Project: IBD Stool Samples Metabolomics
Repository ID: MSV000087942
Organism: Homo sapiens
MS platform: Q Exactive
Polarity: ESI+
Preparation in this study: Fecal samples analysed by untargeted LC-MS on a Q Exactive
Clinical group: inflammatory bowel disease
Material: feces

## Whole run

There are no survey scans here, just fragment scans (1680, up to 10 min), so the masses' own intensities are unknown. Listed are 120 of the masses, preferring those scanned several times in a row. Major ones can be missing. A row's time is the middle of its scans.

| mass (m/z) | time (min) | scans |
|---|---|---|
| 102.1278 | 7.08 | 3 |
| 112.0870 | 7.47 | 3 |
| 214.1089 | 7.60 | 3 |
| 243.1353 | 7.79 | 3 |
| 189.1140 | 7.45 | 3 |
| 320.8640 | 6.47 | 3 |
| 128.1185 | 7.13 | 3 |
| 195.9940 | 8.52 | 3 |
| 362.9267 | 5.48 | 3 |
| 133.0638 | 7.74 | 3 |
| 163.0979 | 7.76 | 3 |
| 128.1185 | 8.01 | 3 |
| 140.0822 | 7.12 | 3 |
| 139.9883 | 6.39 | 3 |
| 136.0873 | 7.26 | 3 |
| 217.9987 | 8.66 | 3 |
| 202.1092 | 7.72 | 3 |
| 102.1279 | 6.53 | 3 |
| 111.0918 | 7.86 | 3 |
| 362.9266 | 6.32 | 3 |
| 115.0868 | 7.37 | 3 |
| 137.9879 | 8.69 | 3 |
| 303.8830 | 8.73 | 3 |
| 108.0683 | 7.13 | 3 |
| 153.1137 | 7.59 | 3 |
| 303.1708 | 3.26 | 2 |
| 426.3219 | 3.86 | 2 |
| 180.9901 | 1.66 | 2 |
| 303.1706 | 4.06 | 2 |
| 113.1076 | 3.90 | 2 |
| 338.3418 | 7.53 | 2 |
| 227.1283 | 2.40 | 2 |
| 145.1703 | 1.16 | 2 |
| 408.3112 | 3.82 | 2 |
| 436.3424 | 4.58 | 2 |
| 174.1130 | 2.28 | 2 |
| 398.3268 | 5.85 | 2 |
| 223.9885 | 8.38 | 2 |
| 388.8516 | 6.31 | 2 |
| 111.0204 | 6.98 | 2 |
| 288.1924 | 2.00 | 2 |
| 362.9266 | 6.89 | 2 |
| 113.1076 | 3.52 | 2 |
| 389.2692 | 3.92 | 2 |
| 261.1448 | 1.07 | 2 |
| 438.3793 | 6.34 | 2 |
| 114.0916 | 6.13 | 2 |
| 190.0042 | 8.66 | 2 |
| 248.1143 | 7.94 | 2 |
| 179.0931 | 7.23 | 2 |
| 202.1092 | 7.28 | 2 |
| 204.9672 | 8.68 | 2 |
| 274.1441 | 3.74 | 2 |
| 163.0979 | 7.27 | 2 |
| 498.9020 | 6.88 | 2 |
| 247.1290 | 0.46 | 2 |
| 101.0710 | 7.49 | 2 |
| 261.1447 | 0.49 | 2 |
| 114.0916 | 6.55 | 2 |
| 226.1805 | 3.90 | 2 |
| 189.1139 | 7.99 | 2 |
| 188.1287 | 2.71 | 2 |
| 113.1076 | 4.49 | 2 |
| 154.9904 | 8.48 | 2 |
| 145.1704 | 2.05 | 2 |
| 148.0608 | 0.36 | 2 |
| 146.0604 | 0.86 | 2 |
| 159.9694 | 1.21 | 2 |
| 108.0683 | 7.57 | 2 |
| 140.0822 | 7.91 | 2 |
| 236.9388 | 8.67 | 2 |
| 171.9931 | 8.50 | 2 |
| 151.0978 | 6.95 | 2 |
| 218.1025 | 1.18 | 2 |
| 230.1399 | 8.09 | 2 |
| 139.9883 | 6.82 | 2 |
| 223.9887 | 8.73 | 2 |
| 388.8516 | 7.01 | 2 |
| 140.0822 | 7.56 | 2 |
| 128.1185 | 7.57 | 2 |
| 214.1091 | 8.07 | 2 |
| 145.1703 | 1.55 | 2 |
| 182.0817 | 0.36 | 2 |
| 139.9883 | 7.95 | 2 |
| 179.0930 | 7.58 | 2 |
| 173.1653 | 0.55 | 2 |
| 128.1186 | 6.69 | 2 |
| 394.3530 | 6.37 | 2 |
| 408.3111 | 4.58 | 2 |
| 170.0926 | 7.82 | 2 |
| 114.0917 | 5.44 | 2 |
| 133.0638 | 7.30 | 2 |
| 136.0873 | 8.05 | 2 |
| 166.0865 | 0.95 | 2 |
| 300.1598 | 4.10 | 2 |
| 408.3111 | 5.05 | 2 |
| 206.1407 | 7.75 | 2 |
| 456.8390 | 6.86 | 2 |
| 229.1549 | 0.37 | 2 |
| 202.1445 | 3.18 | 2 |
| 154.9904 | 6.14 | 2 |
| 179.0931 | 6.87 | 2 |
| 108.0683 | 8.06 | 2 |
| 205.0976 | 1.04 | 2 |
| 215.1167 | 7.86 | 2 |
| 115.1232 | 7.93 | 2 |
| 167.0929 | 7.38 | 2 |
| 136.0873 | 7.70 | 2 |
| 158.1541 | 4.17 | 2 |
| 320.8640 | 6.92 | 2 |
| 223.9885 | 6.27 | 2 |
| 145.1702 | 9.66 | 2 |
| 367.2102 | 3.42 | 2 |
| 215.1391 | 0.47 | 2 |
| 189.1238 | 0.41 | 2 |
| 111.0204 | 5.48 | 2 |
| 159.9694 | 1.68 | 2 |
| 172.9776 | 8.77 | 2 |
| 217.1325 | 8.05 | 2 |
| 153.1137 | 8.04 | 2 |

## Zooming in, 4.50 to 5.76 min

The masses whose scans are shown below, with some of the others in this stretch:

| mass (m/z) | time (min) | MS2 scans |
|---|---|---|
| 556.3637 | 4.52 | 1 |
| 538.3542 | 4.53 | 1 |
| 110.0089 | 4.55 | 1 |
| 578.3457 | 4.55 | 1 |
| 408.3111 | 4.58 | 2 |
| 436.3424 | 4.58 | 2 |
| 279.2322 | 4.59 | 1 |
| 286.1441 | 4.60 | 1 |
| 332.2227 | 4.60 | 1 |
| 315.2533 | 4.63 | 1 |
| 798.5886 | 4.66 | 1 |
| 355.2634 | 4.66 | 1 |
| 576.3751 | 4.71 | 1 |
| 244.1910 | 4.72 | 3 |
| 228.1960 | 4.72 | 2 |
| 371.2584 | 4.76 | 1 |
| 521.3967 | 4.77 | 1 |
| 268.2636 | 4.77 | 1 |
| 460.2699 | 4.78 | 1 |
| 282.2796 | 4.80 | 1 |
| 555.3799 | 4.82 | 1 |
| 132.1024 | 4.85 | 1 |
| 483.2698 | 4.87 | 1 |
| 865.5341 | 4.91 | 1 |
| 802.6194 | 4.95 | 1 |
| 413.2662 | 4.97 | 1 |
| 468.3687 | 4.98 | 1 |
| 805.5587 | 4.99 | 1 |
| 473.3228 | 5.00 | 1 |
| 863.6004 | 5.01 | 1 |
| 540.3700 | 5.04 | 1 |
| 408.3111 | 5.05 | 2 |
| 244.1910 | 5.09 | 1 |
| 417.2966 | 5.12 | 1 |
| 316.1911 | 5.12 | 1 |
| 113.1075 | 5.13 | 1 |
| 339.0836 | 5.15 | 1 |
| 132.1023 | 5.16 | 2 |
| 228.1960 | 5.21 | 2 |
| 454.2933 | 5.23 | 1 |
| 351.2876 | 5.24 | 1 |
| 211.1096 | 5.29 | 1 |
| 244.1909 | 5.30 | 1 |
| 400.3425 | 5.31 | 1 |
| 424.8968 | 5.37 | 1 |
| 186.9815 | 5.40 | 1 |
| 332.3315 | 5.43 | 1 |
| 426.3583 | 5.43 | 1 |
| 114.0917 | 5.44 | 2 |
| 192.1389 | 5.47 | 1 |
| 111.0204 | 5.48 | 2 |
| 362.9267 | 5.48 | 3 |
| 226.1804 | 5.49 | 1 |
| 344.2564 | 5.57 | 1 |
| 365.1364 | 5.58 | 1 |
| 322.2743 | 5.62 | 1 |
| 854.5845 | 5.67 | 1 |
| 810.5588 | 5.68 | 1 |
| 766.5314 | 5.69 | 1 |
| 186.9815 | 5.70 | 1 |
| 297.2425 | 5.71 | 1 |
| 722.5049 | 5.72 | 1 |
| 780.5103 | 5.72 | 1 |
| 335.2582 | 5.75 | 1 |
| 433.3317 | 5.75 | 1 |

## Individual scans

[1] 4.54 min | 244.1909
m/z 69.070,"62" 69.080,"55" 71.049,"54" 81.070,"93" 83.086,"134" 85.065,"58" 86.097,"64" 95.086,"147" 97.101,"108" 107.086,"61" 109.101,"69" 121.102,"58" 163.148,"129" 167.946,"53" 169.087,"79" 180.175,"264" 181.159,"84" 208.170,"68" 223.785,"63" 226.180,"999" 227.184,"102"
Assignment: C13H26NO3+; most likely C13H25NO3 as [M+H]+. No structure assigned. Estimated probability 0.94. Class: Fatty Acyls.
Ranked candidates for C13H25NO3 [M+H]+: 13-amino-13-oxotridecanoic acid, NC(=O)CCCCCCCCCCCC(=O)O (in silico), p=0.21; other, p=0.79
Fragment ions: 69.070 = C5H9+; 71.049 = C4H7O+; 81.070 = C6H9+; 83.086 = C6H11+; 85.065 = C5H9O+; 86.097 = C5H12N+; 95.086 = C7H11+; 97.101 = C7H13+; 107.086 = C8H11+; 109.101 = C8H13+; 121.102 = C9H13+; 163.148 = C12H19+; 180.175 = C12H22N+ (CH2O2 + H2O lost); 181.159 = C12H21O+ (CH5NO2 lost); 208.170 = C13H22NO+ (2 H2O lost); 226.180 = C13H24NO2+ (H2O lost)

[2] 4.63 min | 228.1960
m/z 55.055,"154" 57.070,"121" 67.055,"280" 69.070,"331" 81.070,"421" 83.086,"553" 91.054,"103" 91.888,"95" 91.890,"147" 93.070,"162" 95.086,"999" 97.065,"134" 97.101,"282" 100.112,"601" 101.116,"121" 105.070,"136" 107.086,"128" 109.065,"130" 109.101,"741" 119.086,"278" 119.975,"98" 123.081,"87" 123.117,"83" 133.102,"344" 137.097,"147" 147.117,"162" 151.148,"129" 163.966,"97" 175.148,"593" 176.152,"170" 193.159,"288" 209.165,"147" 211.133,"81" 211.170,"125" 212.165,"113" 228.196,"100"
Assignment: The ion is C13H26NO2+. Estimated probability 1.00.
Fragment ions: 55.055 = C4H7+; 57.070 = C4H9+; 67.055 = C5H7+; 69.070 = C5H9+; 81.070 = C6H9+; 83.086 = C6H11+; 91.054 = C7H7+; 93.070 = C7H9+; 95.086 = C7H11+; 97.065 = C6H9O+; 97.101 = C7H13+; 100.112 = C6H14N+; 105.070 = C8H9+; 107.086 = C8H11+; 109.065 = C7H9O+; 109.101 = C8H13+; 119.086 = C9H11+; 123.081 = C8H11O+; 123.117 = C9H15+; 133.102 = C10H13+; 147.117 = C11H15+; 151.148 = C11H19+ (C2H7NO2 lost); 175.148 = C13H19+ (2 H2O + NH3 lost); 193.159 = C13H21O+ (H2O + NH3 lost); 211.170 = C13H23O2+ (NH3 lost); 212.165 = C12H22NO2+ (CH4 lost); 228.196 = precursor

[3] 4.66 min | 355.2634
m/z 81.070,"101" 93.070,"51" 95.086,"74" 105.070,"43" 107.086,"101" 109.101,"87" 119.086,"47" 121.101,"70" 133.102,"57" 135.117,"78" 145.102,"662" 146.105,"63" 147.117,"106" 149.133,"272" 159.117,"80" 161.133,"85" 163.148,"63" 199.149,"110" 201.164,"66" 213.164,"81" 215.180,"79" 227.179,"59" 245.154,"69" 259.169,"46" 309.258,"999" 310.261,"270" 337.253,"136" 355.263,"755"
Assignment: The ion is C24H35O2+. Estimated probability 1.00. Class: Steroids and steroid derivatives.
Fragment ions: 81.070 = C6H9+; 93.070 = C7H9+; 95.086 = C7H11+; 105.070 = C8H9+; 107.086 = C8H11+; 109.101 = C8H13+; 119.086 = C9H11+; 121.101 = C9H13+; 133.102 = C10H13+; 135.117 = C10H15+; 145.102 = C11H13+; 147.117 = C11H15+; 149.133 = C11H17+; 159.117 = C12H15+; 161.133 = C12H17+; 163.148 = C12H19+; 199.149 = C15H19+; 201.164 = C15H21+; 213.164 = C16H21+; 215.180 = C16H23+; 227.179 = C17H23+; 245.154 = C16H21O2+; 259.169 = C17H23O2+ (C7H12 lost); 309.258 = C23H33+ (CH2O2 lost); 337.253 = C24H33O+ (H2O lost); 355.263 = precursor

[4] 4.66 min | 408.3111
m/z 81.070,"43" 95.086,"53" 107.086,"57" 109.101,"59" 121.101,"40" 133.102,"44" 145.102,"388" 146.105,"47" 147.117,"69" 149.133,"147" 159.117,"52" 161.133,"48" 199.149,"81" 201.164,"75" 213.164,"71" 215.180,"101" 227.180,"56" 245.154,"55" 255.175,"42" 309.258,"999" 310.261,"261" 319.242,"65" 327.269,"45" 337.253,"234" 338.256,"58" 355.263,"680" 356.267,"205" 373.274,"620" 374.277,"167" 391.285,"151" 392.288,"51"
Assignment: Formula C24H38O4, ion [M+NH4]+. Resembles 12-Ketolithocholic acid (C1CC2(C)C(CCC3C2CC(=O)C2(C)C(C(C)CCC(=O)O)CCC32)CC1O) but not peak for peak; possibly an isomer. Compound class: Lipids and lipid-like molecules / Steroids and steroid derivatives.
Fragment ions: 81.070 = C6H9+; 95.086 = C7H11+; 107.086 = C8H11+; 109.101 = C8H13+; 121.101 = C9H13+; 133.102 = C10H13+; 145.102 = C11H13+; 147.117 = C11H15+; 149.133 = C11H17+; 159.117 = C12H15+; 161.133 = C12H17+; 199.149 = C15H19+; 201.164 = C15H21+; 213.164 = C16H21+; 215.180 = C16H23+; 309.258 = C23H33+; 337.253 = C24H33O+; 355.263 = C24H35O2+ (2 H2O + NH3 lost); 373.274 = C24H37O3+ (H2O + NH3 lost); 391.285 = C24H39O4+ (NH3 lost)

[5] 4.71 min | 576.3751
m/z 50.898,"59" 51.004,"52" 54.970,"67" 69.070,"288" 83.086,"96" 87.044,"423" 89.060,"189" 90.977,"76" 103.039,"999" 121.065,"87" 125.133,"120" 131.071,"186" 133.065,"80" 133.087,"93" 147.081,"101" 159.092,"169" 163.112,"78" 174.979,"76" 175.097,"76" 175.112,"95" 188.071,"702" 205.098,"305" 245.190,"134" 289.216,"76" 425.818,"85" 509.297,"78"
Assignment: The ion is C29H54NO10+. Estimated probability 0.94.
Fragment ions: 69.070 = C5H9+; 83.086 = C6H11+; 87.044 = C4H7O2+; 89.060 = C4H9O2+; 103.039 = C4H7O3+; 121.065 = C8H9O+; 125.133 = C9H17+; 131.071 = C6H11O3+; 133.065 = C9H9O+; 133.087 = C6H13O3+; 147.081 = C10H11O+; 163.112 = C11H15O+; 175.097 = C8H15O4+; 175.112 = C12H15O+; 188.071 = C11H10NO2+; 245.190 = C17H25O+; 289.216 = C19H29O2+

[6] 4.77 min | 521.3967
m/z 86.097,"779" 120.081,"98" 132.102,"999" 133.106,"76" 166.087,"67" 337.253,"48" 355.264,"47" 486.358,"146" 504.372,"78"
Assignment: C30H53N2O5+; most likely C30H49NO5 as [M+NH4]+. No structure assigned. Estimated probability 0.71.
Fragment ions: 86.097 = C5H12N+; 120.081 = C8H10N+; 132.102 = C6H14NO2+; 166.087 = C9H12NO2+; 486.358 = C30H48NO4+ (H2O + NH3 lost)

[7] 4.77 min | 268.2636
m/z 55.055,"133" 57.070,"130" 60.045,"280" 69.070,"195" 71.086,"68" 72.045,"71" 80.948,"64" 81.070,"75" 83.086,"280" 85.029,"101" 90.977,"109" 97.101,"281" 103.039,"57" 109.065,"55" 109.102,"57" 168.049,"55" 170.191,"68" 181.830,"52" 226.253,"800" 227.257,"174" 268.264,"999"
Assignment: C17H34NO+; most likely C17H33NO as [M+H]+. No structure assigned. Estimated probability 0.74.
Ranked candidates for C17H33NO [M+H]+: N-[(E)-pentadec-2-enyl]acetamide, CCCCCCCCCCCCC=CCNC(C)=O, p=0.26; other, p=0.74
Fragment ions: 55.055 = C4H7+; 57.070 = C4H9+; 60.045 = C2H6NO+; 69.070 = C5H9+; 71.086 = C5H11+; 72.045 = C3H6NO+; 81.070 = C6H9+; 83.086 = C6H11+; 97.101 = C7H13+; 109.065 = C7H9O+; 109.102 = C8H13+; 170.191 = C11H24N+ (C6H10O lost); 226.253 = C15H32N+ (C2H2O lost); 268.264 = precursor

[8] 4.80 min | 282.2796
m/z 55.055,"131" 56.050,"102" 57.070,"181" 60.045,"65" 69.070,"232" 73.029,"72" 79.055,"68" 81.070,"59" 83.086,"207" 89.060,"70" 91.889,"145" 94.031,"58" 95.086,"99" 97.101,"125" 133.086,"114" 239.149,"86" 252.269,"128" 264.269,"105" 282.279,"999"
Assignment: The ion is C18H36NO+. Estimated probability 1.00.
Fragment ions: 55.055 = C4H7+; 56.050 = C3H6N+; 57.070 = C4H9+; 60.045 = C2H6NO+; 69.070 = C5H9+; 79.055 = C6H7+; 81.070 = C6H9+; 83.086 = C6H11+; 95.086 = C7H11+; 97.101 = C7H13+; 252.269 = C17H34N+ (CH2O lost); 264.269 = C18H34N+ (H2O lost); 282.279 = precursor

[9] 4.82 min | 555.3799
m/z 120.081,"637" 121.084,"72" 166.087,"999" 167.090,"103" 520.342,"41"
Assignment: The ion is C33H51N2O5+. Estimated probability 0.95.
Fragment ions: 120.081 = C8H10N+; 166.087 = C9H12NO2+; 520.342 = C33H46NO4+ (H2O + NH3 lost)

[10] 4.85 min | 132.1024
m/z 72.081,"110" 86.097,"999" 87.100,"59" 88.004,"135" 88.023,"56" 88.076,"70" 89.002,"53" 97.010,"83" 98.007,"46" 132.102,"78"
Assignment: C6H14NO2+; most likely C6H13NO2 as [M+H]+. No structure assigned. Estimated probability 0.96. Class: Carboxylic acids and derivatives.
Ranked candidates for C6H13NO2 [M+H]+: Leucine, CC(C)CC(N)C(=O)O, p=0.13; Isoleucine, CCC(C)C(N)C(=O)O, p=0.06; Norleucine, CCCCC(N)C(=O)O, p=0.04; other, p=0.77
Fragment ions: 72.081 = C4H10N+ (C2H4O2 lost); 86.097 = C5H12N+ (CH2O2 lost); 88.076 = C4H10NO+ (C2H4O lost); 132.102 = precursor

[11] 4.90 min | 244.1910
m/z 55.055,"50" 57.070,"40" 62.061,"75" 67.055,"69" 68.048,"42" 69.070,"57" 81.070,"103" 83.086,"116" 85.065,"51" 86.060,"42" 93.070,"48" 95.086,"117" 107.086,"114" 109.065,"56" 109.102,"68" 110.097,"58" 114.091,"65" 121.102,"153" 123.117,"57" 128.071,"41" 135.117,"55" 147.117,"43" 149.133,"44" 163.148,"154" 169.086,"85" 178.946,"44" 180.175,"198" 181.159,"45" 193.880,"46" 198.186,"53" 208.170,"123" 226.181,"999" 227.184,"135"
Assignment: C13H26NO3+; most likely C13H25NO3 as [M+H]+. No structure assigned. Estimated probability 0.95. Class: Fatty Acyls.
Ranked candidates for C13H25NO3 [M+H]+: 13-amino-13-oxotridecanoic acid, NC(=O)CCCCCCCCCCCC(=O)O (in silico), p=0.21; other, p=0.79
Fragment ions: 55.055 = C4H7+; 57.070 = C4H9+; 62.061 = C2H8NO+; 67.055 = C5H7+; 69.070 = C5H9+; 81.070 = C6H9+; 83.086 = C6H11+; 85.065 = C5H9O+; 86.060 = C4H8NO+; 93.070 = C7H9+; 95.086 = C7H11+; 107.086 = C8H11+; 109.065 = C7H9O+; 109.102 = C8H13+; 110.097 = C7H12N+; 114.091 = C6H12NO+; 121.102 = C9H13+; 123.117 = C9H15+; 128.071 = C6H10NO2+; 135.117 = C10H15+; 147.117 = C11H15+; 149.133 = C11H17+; 163.148 = C12H19+; 180.175 = C12H22N+ (CH2O2 + H2O lost); 181.159 = C12H21O+ (CH5NO2 lost); 198.186 = C12H24NO+ (CH2O2 lost); 208.170 = C13H22NO+ (2 H2O lost); 226.181 = C13H24NO2+ (H2O lost)

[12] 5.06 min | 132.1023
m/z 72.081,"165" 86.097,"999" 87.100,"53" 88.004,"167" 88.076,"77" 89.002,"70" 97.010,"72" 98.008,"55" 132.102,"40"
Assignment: C6H14NO2+; most likely C6H13NO2 as [M+H]+. No structure assigned. Estimated probability 0.97. Class: Carboxylic acids and derivatives.
Ranked candidates for C6H13NO2 [M+H]+: Leucine, CC(C)CC(N)C(=O)O, p=0.13; Isoleucine, CCC(C)C(N)C(=O)O, p=0.06; Norleucine, CCCCC(N)C(=O)O, p=0.04; other, p=0.77
Fragment ions: 72.081 = C4H10N+ (C2H4O2 lost); 86.097 = C5H12N+ (CH2O2 lost); 88.076 = C4H10NO+ (C2H4O lost); 132.102 = precursor

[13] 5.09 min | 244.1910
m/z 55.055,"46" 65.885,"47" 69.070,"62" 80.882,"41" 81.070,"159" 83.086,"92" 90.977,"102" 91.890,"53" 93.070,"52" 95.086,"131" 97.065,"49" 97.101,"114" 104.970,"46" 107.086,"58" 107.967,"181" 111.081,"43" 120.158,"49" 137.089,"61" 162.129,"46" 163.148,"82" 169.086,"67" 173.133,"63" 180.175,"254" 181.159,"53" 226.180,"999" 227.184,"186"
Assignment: C13H26NO3+; most likely C13H25NO3 as [M+H]+. No structure assigned. Estimated probability 0.94. Class: Fatty Acyls.
Ranked candidates for C13H25NO3 [M+H]+: 13-amino-13-oxotridecanoic acid, NC(=O)CCCCCCCCCCCC(=O)O (in silico), p=0.13; N-Undecanoylglycine, CCCCCCCCCCC(=O)NCC(=O)O, p=0.05; other, p=0.82
Fragment ions: 55.055 = C4H7+; 69.070 = C5H9+; 81.070 = C6H9+; 83.086 = C6H11+; 93.070 = C7H9+; 95.086 = C7H11+; 97.065 = C6H9O+; 97.101 = C7H13+; 107.086 = C8H11+; 111.081 = C7H11O+; 163.148 = C12H19+; 173.133 = C13H17+; 180.175 = C12H22N+ (CH2O2 + H2O lost); 181.159 = C12H21O+ (CH5NO2 lost); 226.180 = C13H24NO2+ (H2O lost)

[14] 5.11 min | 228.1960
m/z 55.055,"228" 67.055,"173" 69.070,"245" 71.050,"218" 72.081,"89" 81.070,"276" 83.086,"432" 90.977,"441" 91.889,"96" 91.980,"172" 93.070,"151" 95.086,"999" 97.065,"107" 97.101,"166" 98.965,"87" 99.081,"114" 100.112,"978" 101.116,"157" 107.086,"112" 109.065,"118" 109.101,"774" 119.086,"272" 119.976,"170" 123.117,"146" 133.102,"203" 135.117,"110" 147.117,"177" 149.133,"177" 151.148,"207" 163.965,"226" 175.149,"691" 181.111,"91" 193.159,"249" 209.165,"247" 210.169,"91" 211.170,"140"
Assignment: The ion is C13H26NO2+. Estimated probability 1.00.
Fragment ions: 55.055 = C4H7+; 67.055 = C5H7+; 69.070 = C5H9+; 71.050 = C4H7O+; 72.081 = C4H10N+; 81.070 = C6H9+; 83.086 = C6H11+; 93.070 = C7H9+; 95.086 = C7H11+; 97.065 = C6H9O+; 97.101 = C7H13+; 99.081 = C6H11O+; 100.112 = C6H14N+; 107.086 = C8H11+; 109.065 = C7H9O+; 109.101 = C8H13+; 119.086 = C9H11+; 123.117 = C9H15+; 133.102 = C10H13+; 135.117 = C10H15+; 147.117 = C11H15+; 149.133 = C11H17+; 151.148 = C11H19+ (C2H7NO2 lost); 175.149 = C13H19+ (2 H2O + NH3 lost); 193.159 = C13H21O+ (H2O + NH3 lost); 211.170 = C13H23O2+ (NH3 lost)

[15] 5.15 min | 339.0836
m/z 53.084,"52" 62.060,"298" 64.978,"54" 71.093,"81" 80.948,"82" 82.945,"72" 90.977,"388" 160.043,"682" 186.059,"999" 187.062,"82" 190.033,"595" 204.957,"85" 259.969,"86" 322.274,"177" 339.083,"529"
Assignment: [M+H]+ of C15H18N2O3S2; a weak lead is Pyochelin Methyl Ester, COC(=O)C1CSC(C2CSC(c3ccccc3O)=N2)N1C or something close to it. Estimated probability 0.68.
Ranked candidates for C15H18N2O3S2 [M+H]+: Pyochelin Methyl Ester, COC(=O)C1CSC(C2CSC(c3ccccc3O)=N2)N1C, p=0.28; Thiazostatin B, CN1C(C2CSC(c3ccccc3O)=N2)SCC1(C)C(=O)O, p=0.22; CCN1C(C(=O)O)CSC1C1CSC(c2ccccc2O)=N1, p=0.04; other, p=0.46
Fragment ions: 62.060 = C2H8NO+; 160.043 = C6H10NO2S+; 186.059 = C8H12NO2S+; 190.033 = C10H8NOS+; 339.083 = precursor

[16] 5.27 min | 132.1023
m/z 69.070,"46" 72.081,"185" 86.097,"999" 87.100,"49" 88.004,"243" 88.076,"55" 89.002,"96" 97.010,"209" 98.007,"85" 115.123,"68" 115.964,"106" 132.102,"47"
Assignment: C6H14NO2+; most likely C6H13NO2 as [M+H]+. No structure assigned. Estimated probability 0.97. Class: Carboxylic acids and derivatives.
Ranked candidates for C6H13NO2 [M+H]+: Leucine, CC(C)CC(N)C(=O)O, p=0.13; Isoleucine, CCC(C)C(N)C(=O)O, p=0.06; Norleucine, CCCCC(N)C(=O)O, p=0.04; other, p=0.77
Fragment ions: 69.070 = C5H9+ (CH5NO2 lost); 72.081 = C4H10N+ (C2H4O2 lost); 86.097 = C5H12N+ (CH2O2 lost); 88.076 = C4H10NO+ (C2H4O lost); 132.102 = precursor

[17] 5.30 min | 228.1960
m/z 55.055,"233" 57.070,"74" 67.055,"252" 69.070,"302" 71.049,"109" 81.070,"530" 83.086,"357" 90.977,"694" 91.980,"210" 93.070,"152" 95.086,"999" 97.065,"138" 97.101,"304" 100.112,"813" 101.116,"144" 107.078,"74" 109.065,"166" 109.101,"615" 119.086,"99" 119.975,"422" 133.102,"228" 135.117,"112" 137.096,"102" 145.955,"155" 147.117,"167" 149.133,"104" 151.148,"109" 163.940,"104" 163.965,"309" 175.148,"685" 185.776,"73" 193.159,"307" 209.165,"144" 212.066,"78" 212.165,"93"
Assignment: The ion is C13H26NO2+. Estimated probability 1.00.
Fragment ions: 55.055 = C4H7+; 57.070 = C4H9+; 67.055 = C5H7+; 69.070 = C5H9+; 71.049 = C4H7O+; 81.070 = C6H9+; 83.086 = C6H11+; 93.070 = C7H9+; 95.086 = C7H11+; 97.065 = C6H9O+; 97.101 = C7H13+; 100.112 = C6H14N+; 109.065 = C7H9O+; 109.101 = C8H13+; 119.086 = C9H11+; 133.102 = C10H13+; 135.117 = C10H15+; 147.117 = C11H15+; 149.133 = C11H17+; 151.148 = C11H19+ (C2H7NO2 lost); 175.148 = C13H19+ (2 H2O + NH3 lost); 193.159 = C13H21O+ (H2O + NH3 lost); 212.165 = C12H22NO2+ (CH4 lost)

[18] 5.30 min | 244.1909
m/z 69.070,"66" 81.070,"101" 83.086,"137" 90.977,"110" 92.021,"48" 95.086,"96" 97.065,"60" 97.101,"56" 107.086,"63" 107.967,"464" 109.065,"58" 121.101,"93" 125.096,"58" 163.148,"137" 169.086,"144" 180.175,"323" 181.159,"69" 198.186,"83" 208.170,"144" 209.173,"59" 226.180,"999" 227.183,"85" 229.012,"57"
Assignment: C13H26NO3+; most likely C13H25NO3 as [M+H]+. No structure assigned. Estimated probability 0.97. Class: Fatty Acyls.
Ranked candidates for C13H25NO3 [M+H]+: 13-amino-13-oxotridecanoic acid, NC(=O)CCCCCCCCCCCC(=O)O (in silico), p=0.13; N-Undecanoylglycine, CCCCCCCCCCC(=O)NCC(=O)O, p=0.05; other, p=0.82
Fragment ions: 69.070 = C5H9+; 81.070 = C6H9+; 83.086 = C6H11+; 95.086 = C7H11+; 97.065 = C6H9O+; 97.101 = C7H13+; 107.086 = C8H11+; 109.065 = C7H9O+; 121.101 = C9H13+; 125.096 = C8H13O+; 163.148 = C12H19+; 180.175 = C12H22N+ (CH2O2 + H2O lost); 181.159 = C12H21O+ (CH5NO2 lost); 198.186 = C12H24NO+ (CH2O2 lost); 208.170 = C13H22NO+ (2 H2O lost); 226.180 = C13H24NO2+ (H2O lost)

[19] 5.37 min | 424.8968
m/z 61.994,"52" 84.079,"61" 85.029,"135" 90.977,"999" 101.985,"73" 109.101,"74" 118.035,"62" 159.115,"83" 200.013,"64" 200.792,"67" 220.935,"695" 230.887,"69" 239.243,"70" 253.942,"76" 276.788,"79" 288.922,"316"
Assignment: Small ions: 109.101 C8H13+, 85.029 C4H5O2+. Formula: undetermined. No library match.

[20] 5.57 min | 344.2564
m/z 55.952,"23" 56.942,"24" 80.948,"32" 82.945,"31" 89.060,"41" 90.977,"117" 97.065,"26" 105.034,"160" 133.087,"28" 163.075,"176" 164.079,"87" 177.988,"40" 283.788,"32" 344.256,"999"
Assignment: A weak lead: NAE 18:3, C20H35NO2, [M+Na]+. This ion alone may not settle the call. Estimated probability 0.70.
Fragment ions: 97.065 = C6H9O+; 105.034 = C7H5O+; 163.075 = C10H11O2+; 344.256 = precursor

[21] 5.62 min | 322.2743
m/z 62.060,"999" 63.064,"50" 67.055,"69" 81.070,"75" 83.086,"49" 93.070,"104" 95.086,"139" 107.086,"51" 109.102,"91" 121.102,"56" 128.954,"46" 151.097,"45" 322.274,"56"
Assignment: Elutes with scan 20, and the two masses fit one molecule, C20H35NO2, as [M+Na]+ there and [M+H]+ here. A weak lead: NAE 18:3, C20H35NO2, [M+H]+. Estimated probability 0.94.
Fragment ions: 62.060 = C2H8NO+; 67.055 = C5H7+; 81.070 = C6H9+; 83.086 = C6H11+; 93.070 = C7H9+; 95.086 = C7H11+; 107.086 = C8H11+; 109.102 = C8H13+; 121.102 = C9H13+; 322.274 = precursor

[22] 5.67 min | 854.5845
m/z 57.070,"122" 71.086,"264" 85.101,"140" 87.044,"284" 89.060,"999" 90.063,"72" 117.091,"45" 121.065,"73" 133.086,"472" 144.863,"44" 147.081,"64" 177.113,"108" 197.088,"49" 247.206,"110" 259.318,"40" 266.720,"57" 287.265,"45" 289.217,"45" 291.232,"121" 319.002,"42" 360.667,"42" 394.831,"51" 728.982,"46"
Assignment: [M+NH4]+ of C43H80O15; a weak lead is CCCCCCCCCc1ccc(OCCOCCOCCOCCOCCOCCOCCOCCOCCOCCOCCOCCOCCOCCO)cc1 or something close to it. Estimated probability 0.52.
Ranked candidates for C43H80O15 [M+NH4]+: CCCCCCCCCc1ccc(OCCOCCOCCOCCOCCOCCOCCOCCOCCOCCOCCOCCOCCOCCO)cc1, p=0.33; CCC(C)CCC(CC)c1ccc(OCCOCCOCCOCCOCCOCCOCCOCCOCCOCCOCCOCCOCCOCCO)cc1, p=0.06; CCCCCCC(C)(C)c1ccc(OCCOCCOCCOCCOCCOCCOCCOCCOCCOCCOCCOCCOCCOCCO)cc1, p=0.04; other, p=0.57
Fragment ions: 57.070 = C4H9+; 71.086 = C5H11+; 85.101 = C6H13+; 87.044 = C4H7O2+; 89.060 = C4H9O2+; 117.091 = C6H13O2+; 121.065 = C8H9O+; 133.086 = C6H13O3+; 147.081 = C10H11O+; 177.113 = C8H17O4+; 247.206 = C17H27O+; 289.217 = C19H29O2+; 291.232 = C19H31O2+

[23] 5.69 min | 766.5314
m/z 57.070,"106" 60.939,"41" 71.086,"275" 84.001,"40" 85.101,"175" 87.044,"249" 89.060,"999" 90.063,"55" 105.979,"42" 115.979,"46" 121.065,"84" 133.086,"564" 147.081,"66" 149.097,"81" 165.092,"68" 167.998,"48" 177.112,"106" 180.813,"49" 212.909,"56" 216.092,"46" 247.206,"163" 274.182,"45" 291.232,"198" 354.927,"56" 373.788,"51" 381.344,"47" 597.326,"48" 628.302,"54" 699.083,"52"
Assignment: [M+NH4]+ of C39H72O13; a weak lead is CCCCCCCCCc1ccc(OCCOCCOCCOCCOCCOCCOCCOCCOCCOCCOCCOCCO)cc1 or something close to it. Estimated probability 0.53. Class: Phenol ethers.
Ranked candidates for C39H72O13 [M+NH4]+: CCCCCCCCCc1ccc(OCCOCCOCCOCCOCCOCCOCCOCCOCCOCCOCCOCCO)cc1, p=0.34; CCCCCCC(C)(C)c1ccc(OCCOCCOCCOCCOCCOCCOCCOCCOCCOCCOCCOCCO)cc1, p=0.10; CCC(C)CCC(CC)c1ccc(OCCOCCOCCOCCOCCOCCOCCOCCOCCOCCOCCOCCO)cc1, p=0.06; CCCCC(CCCC)c1ccc(OCCOCCOCCOCCOCCOCCOCCOCCOCCOCCOCCOCCO)cc1, p=0.03; other, p=0.47
Fragment ions: 57.070 = C4H9+; 71.086 = C5H11+; 85.101 = C6H13+; 87.044 = C4H7O2+; 89.060 = C4H9O2+; 121.065 = C8H9O+; 133.086 = C6H13O3+; 147.081 = C10H11O+; 149.097 = C10H13O+; 165.092 = C10H13O2+; 177.112 = C8H17O4+; 247.206 = C17H27O+; 291.232 = C19H31O2+

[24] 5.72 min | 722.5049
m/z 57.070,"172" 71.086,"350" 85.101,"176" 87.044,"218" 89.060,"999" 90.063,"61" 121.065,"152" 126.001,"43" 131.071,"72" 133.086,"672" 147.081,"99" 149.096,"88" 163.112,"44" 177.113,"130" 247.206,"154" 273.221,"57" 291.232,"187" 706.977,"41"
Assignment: [M+NH4]+ of C37H68O12; a weak lead is CCCCCCCCCc1ccc(OCCOCCOCCOCCOCCOCCOCCOCCOCCOCCOCCO)cc1 or something close to it. Estimated probability 0.52. Class: Phenol ethers.
Ranked candidates for C37H68O12 [M+NH4]+: CCCCCCCCCc1ccc(OCCOCCOCCOCCOCCOCCOCCOCCOCCOCCOCCO)cc1, p=0.37; CCCCCCC(C)(C)c1ccc(OCCOCCOCCOCCOCCOCCOCCOCCOCCOCCOCCO)cc1, p=0.11; CCC(C)CCC(CC)c1ccc(OCCOCCOCCOCCOCCOCCOCCOCCOCCOCCOCCO)cc1, p=0.06; other, p=0.46
Fragment ions: 57.070 = C4H9+; 71.086 = C5H11+; 85.101 = C6H13+; 87.044 = C4H7O2+; 89.060 = C4H9O2+; 121.065 = C8H9O+; 131.071 = C6H11O3+; 133.086 = C6H13O3+; 147.081 = C10H11O+; 149.096 = C10H13O+; 163.112 = C11H15O+; 177.113 = C8H17O4+; 247.206 = C17H27O+; 273.221 = C19H29O+; 291.232 = C19H31O2+

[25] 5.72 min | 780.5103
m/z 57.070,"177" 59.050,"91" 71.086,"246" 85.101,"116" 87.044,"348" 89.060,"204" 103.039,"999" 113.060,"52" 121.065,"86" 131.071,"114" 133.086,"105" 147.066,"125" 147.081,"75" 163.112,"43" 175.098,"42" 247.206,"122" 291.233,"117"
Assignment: [M+NH4]+ of C39H70O14; a weak lead is CCCCCCCCCc1ccc(OCCOCCOCCOCCOCCOCCOCCOCCOCCOCCOCCOCC(=O)O)cc1 or something close to it. Estimated probability 0.53. Class: Phenol ethers.
Ranked candidates for C39H70O14 [M+NH4]+: CCCCCCCCCc1ccc(OCCOCCOCCOCCOCCOCCOCCOCCOCCOCCOCCOCC(=O)O)cc1, p=0.43; CCC(C)CCC(CC)c1ccc(OCCOCCOCCOCCOCCOCCOCCOCCOCCOCCOCCOCC(=O)O)cc1, p=0.06; other, p=0.51
Fragment ions: 57.070 = C4H9+; 59.050 = C3H7O+; 71.086 = C5H11+; 85.101 = C6H13+; 87.044 = C4H7O2+; 89.060 = C4H9O2+; 103.039 = C4H7O3+; 113.060 = C6H9O2+; 121.065 = C8H9O+; 131.071 = C6H11O3+; 133.086 = C6H13O3+; 147.066 = C6H11O4+; 147.081 = C10H11O+; 163.112 = C11H15O+; 175.098 = C8H15O4+; 247.206 = C17H27O+; 291.233 = C19H31O2+

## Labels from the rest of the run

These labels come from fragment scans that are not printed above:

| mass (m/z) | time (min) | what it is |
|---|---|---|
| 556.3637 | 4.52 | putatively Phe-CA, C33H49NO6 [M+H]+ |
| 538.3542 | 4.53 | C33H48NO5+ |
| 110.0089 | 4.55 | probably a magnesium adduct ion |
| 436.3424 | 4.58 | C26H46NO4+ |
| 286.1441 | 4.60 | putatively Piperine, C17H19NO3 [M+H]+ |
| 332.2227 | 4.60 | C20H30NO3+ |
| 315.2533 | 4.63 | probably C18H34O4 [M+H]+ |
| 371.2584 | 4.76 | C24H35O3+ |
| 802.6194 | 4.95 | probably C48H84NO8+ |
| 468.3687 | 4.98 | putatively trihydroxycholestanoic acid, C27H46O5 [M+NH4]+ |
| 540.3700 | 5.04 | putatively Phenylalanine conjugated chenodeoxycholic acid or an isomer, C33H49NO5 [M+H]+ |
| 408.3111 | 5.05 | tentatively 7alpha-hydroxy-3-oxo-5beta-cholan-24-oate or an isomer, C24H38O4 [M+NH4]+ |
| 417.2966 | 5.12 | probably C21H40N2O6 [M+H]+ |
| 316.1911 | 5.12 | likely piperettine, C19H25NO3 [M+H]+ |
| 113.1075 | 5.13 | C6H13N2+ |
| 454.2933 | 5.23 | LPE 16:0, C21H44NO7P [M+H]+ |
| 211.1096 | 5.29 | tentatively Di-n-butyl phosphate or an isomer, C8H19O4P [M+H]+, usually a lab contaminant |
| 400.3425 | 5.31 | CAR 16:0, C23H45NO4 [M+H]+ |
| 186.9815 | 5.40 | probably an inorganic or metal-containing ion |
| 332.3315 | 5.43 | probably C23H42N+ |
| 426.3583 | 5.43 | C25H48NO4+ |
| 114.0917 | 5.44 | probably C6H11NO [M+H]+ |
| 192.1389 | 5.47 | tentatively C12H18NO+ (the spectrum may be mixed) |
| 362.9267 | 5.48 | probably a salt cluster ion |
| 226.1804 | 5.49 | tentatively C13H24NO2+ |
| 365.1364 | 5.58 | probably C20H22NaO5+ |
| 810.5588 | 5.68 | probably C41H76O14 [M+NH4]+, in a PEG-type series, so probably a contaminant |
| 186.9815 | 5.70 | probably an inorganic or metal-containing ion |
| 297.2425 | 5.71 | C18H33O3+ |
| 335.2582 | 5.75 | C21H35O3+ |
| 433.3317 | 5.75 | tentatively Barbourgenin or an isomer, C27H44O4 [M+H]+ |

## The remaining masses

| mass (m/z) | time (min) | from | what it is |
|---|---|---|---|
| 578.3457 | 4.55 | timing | probably [M+Na]+ of the molecule that gives 556.3637 (putatively Phe-CA) |
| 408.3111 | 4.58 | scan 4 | tentatively 12-Ketolithocholic acid or an isomer, C24H38O4 [M+NH4]+ |
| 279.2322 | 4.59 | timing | probably [M+H-2H2O]+ of the molecule that gives 315.2533 (C18H34O4) |
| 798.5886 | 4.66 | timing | probably [2M+NH4]+ of the molecule that gives 408.3111 (tentatively 12-Ketolithocholic acid or an isomer) |
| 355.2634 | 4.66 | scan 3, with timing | probably [M+H-2H2O]+ of the molecule that gives 408.3111 (tentatively 12-Ketolithocholic acid or an isomer) |
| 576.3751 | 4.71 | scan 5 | C29H54NO10+ |
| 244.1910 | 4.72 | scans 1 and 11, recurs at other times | probably C13H25NO3 [M+H]+ (perhaps background, or a peak's tail) |
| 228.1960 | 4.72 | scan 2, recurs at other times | C13H26NO2+ (perhaps background, or a peak's tail) |
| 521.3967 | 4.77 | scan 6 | probably C30H49NO5 [M+NH4]+ |
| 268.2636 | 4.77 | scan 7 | probably C17H33NO [M+H]+ |
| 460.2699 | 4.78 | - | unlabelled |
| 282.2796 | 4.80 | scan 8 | C18H36NO+ |
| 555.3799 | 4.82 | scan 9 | C33H51N2O5+ |
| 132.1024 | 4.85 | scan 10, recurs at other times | probably C6H13NO2 [M+H]+ (perhaps background, or a peak's tail) |
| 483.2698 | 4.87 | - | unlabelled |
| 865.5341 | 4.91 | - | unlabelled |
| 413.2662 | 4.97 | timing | probably [M+Na]+ of the molecule that gives 408.3111 (tentatively 7alpha-hydroxy-3-oxo-5beta-cholan-24-oate or an isomer) |
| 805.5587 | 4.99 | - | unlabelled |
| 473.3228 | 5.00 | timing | probably [M+Na]+ of the molecule that gives 468.3687 (putatively trihydroxycholestanoic acid) |
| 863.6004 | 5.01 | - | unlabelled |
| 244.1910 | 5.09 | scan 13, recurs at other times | probably C13H25NO3 [M+H]+ (perhaps background, or a peak's tail) |
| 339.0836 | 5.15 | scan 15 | tentatively Pyochelin Methyl Ester or an isomer, C15H18N2O3S2 [M+H]+ |
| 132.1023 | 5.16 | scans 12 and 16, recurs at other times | probably C6H13NO2 [M+H]+ (perhaps background, or a peak's tail) |
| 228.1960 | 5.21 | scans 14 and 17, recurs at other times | C13H26NO2+ (perhaps background, or a peak's tail) |
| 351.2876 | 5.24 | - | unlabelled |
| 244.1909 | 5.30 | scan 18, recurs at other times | probably C13H25NO3 [M+H]+ (perhaps background, or a peak's tail) |
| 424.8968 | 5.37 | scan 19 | unlabelled |
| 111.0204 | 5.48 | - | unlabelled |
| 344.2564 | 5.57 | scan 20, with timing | probably [M+Na]+ of the molecule that gives 322.2743 (tentatively NAE 18:3) |
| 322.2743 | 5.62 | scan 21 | tentatively NAE 18:3, C20H35NO2 [M+H]+ |
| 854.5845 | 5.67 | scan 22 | tentatively CCCCCCCCCc1ccc(OCCOCCOCCOCCOCCOCCOCCOCCOCCOCCOCCOCCOCCOCCO)cc1 or an isomer, C43H80O15 [M+NH4]+, usually a lab contaminant |
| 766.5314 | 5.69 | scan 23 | tentatively CCCCCCCCCc1ccc(OCCOCCOCCOCCOCCOCCOCCOCCOCCOCCOCCOCCO)cc1 or an isomer, C39H72O13 [M+NH4]+, usually a lab contaminant |
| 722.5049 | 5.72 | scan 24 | tentatively CCCCCCCCCc1ccc(OCCOCCOCCOCCOCCOCCOCCOCCOCCOCCOCCO)cc1 or an isomer, C37H68O12 [M+NH4]+, usually a lab contaminant |
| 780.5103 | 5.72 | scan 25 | tentatively CCCCCCCCCc1ccc(OCCOCCOCCOCCOCCOCCOCCOCCOCCOCCOCCOCC(=O)O)cc1 or an isomer, C39H70O14 [M+NH4]+, usually a lab contaminant |

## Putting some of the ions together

- At 4.52 min, 2 masses probably come from one molecule, putatively Phe-CA (C33H49NO6): 556.3637 [M+H]+ and 578.3457 [M+Na]+.
- At 4.58 min, 3 masses probably come from one molecule, tentatively 12-Ketolithocholic acid or an isomer (C24H38O4): 408.3111 [M+NH4]+, 355.2634 [M+H-2H2O]+ and 798.5886 [2M+NH4]+.
- At 4.63 min, 2 masses probably come from one molecule, C18H34O4: 315.2533 [M+H]+ and 279.2322 [M+H-2H2O]+.
- At 4.98 min, 2 masses probably come from one molecule, putatively trihydroxycholestanoic acid (C27H46O5): 468.3687 [M+NH4]+ and 473.3228 [M+Na]+.
- At 5.05 min, 2 masses probably come from one molecule, tentatively 7alpha-hydroxy-3-oxo-5beta-cholan-24-oate or an isomer (C24H38O4): 408.3111 [M+NH4]+ and 413.2662 [M+Na]+.
- At 5.62 min, 2 masses probably come from one molecule, tentatively NAE 18:3 (C20H35NO2): 322.2743 [M+H]+ and 344.2564 [M+Na]+.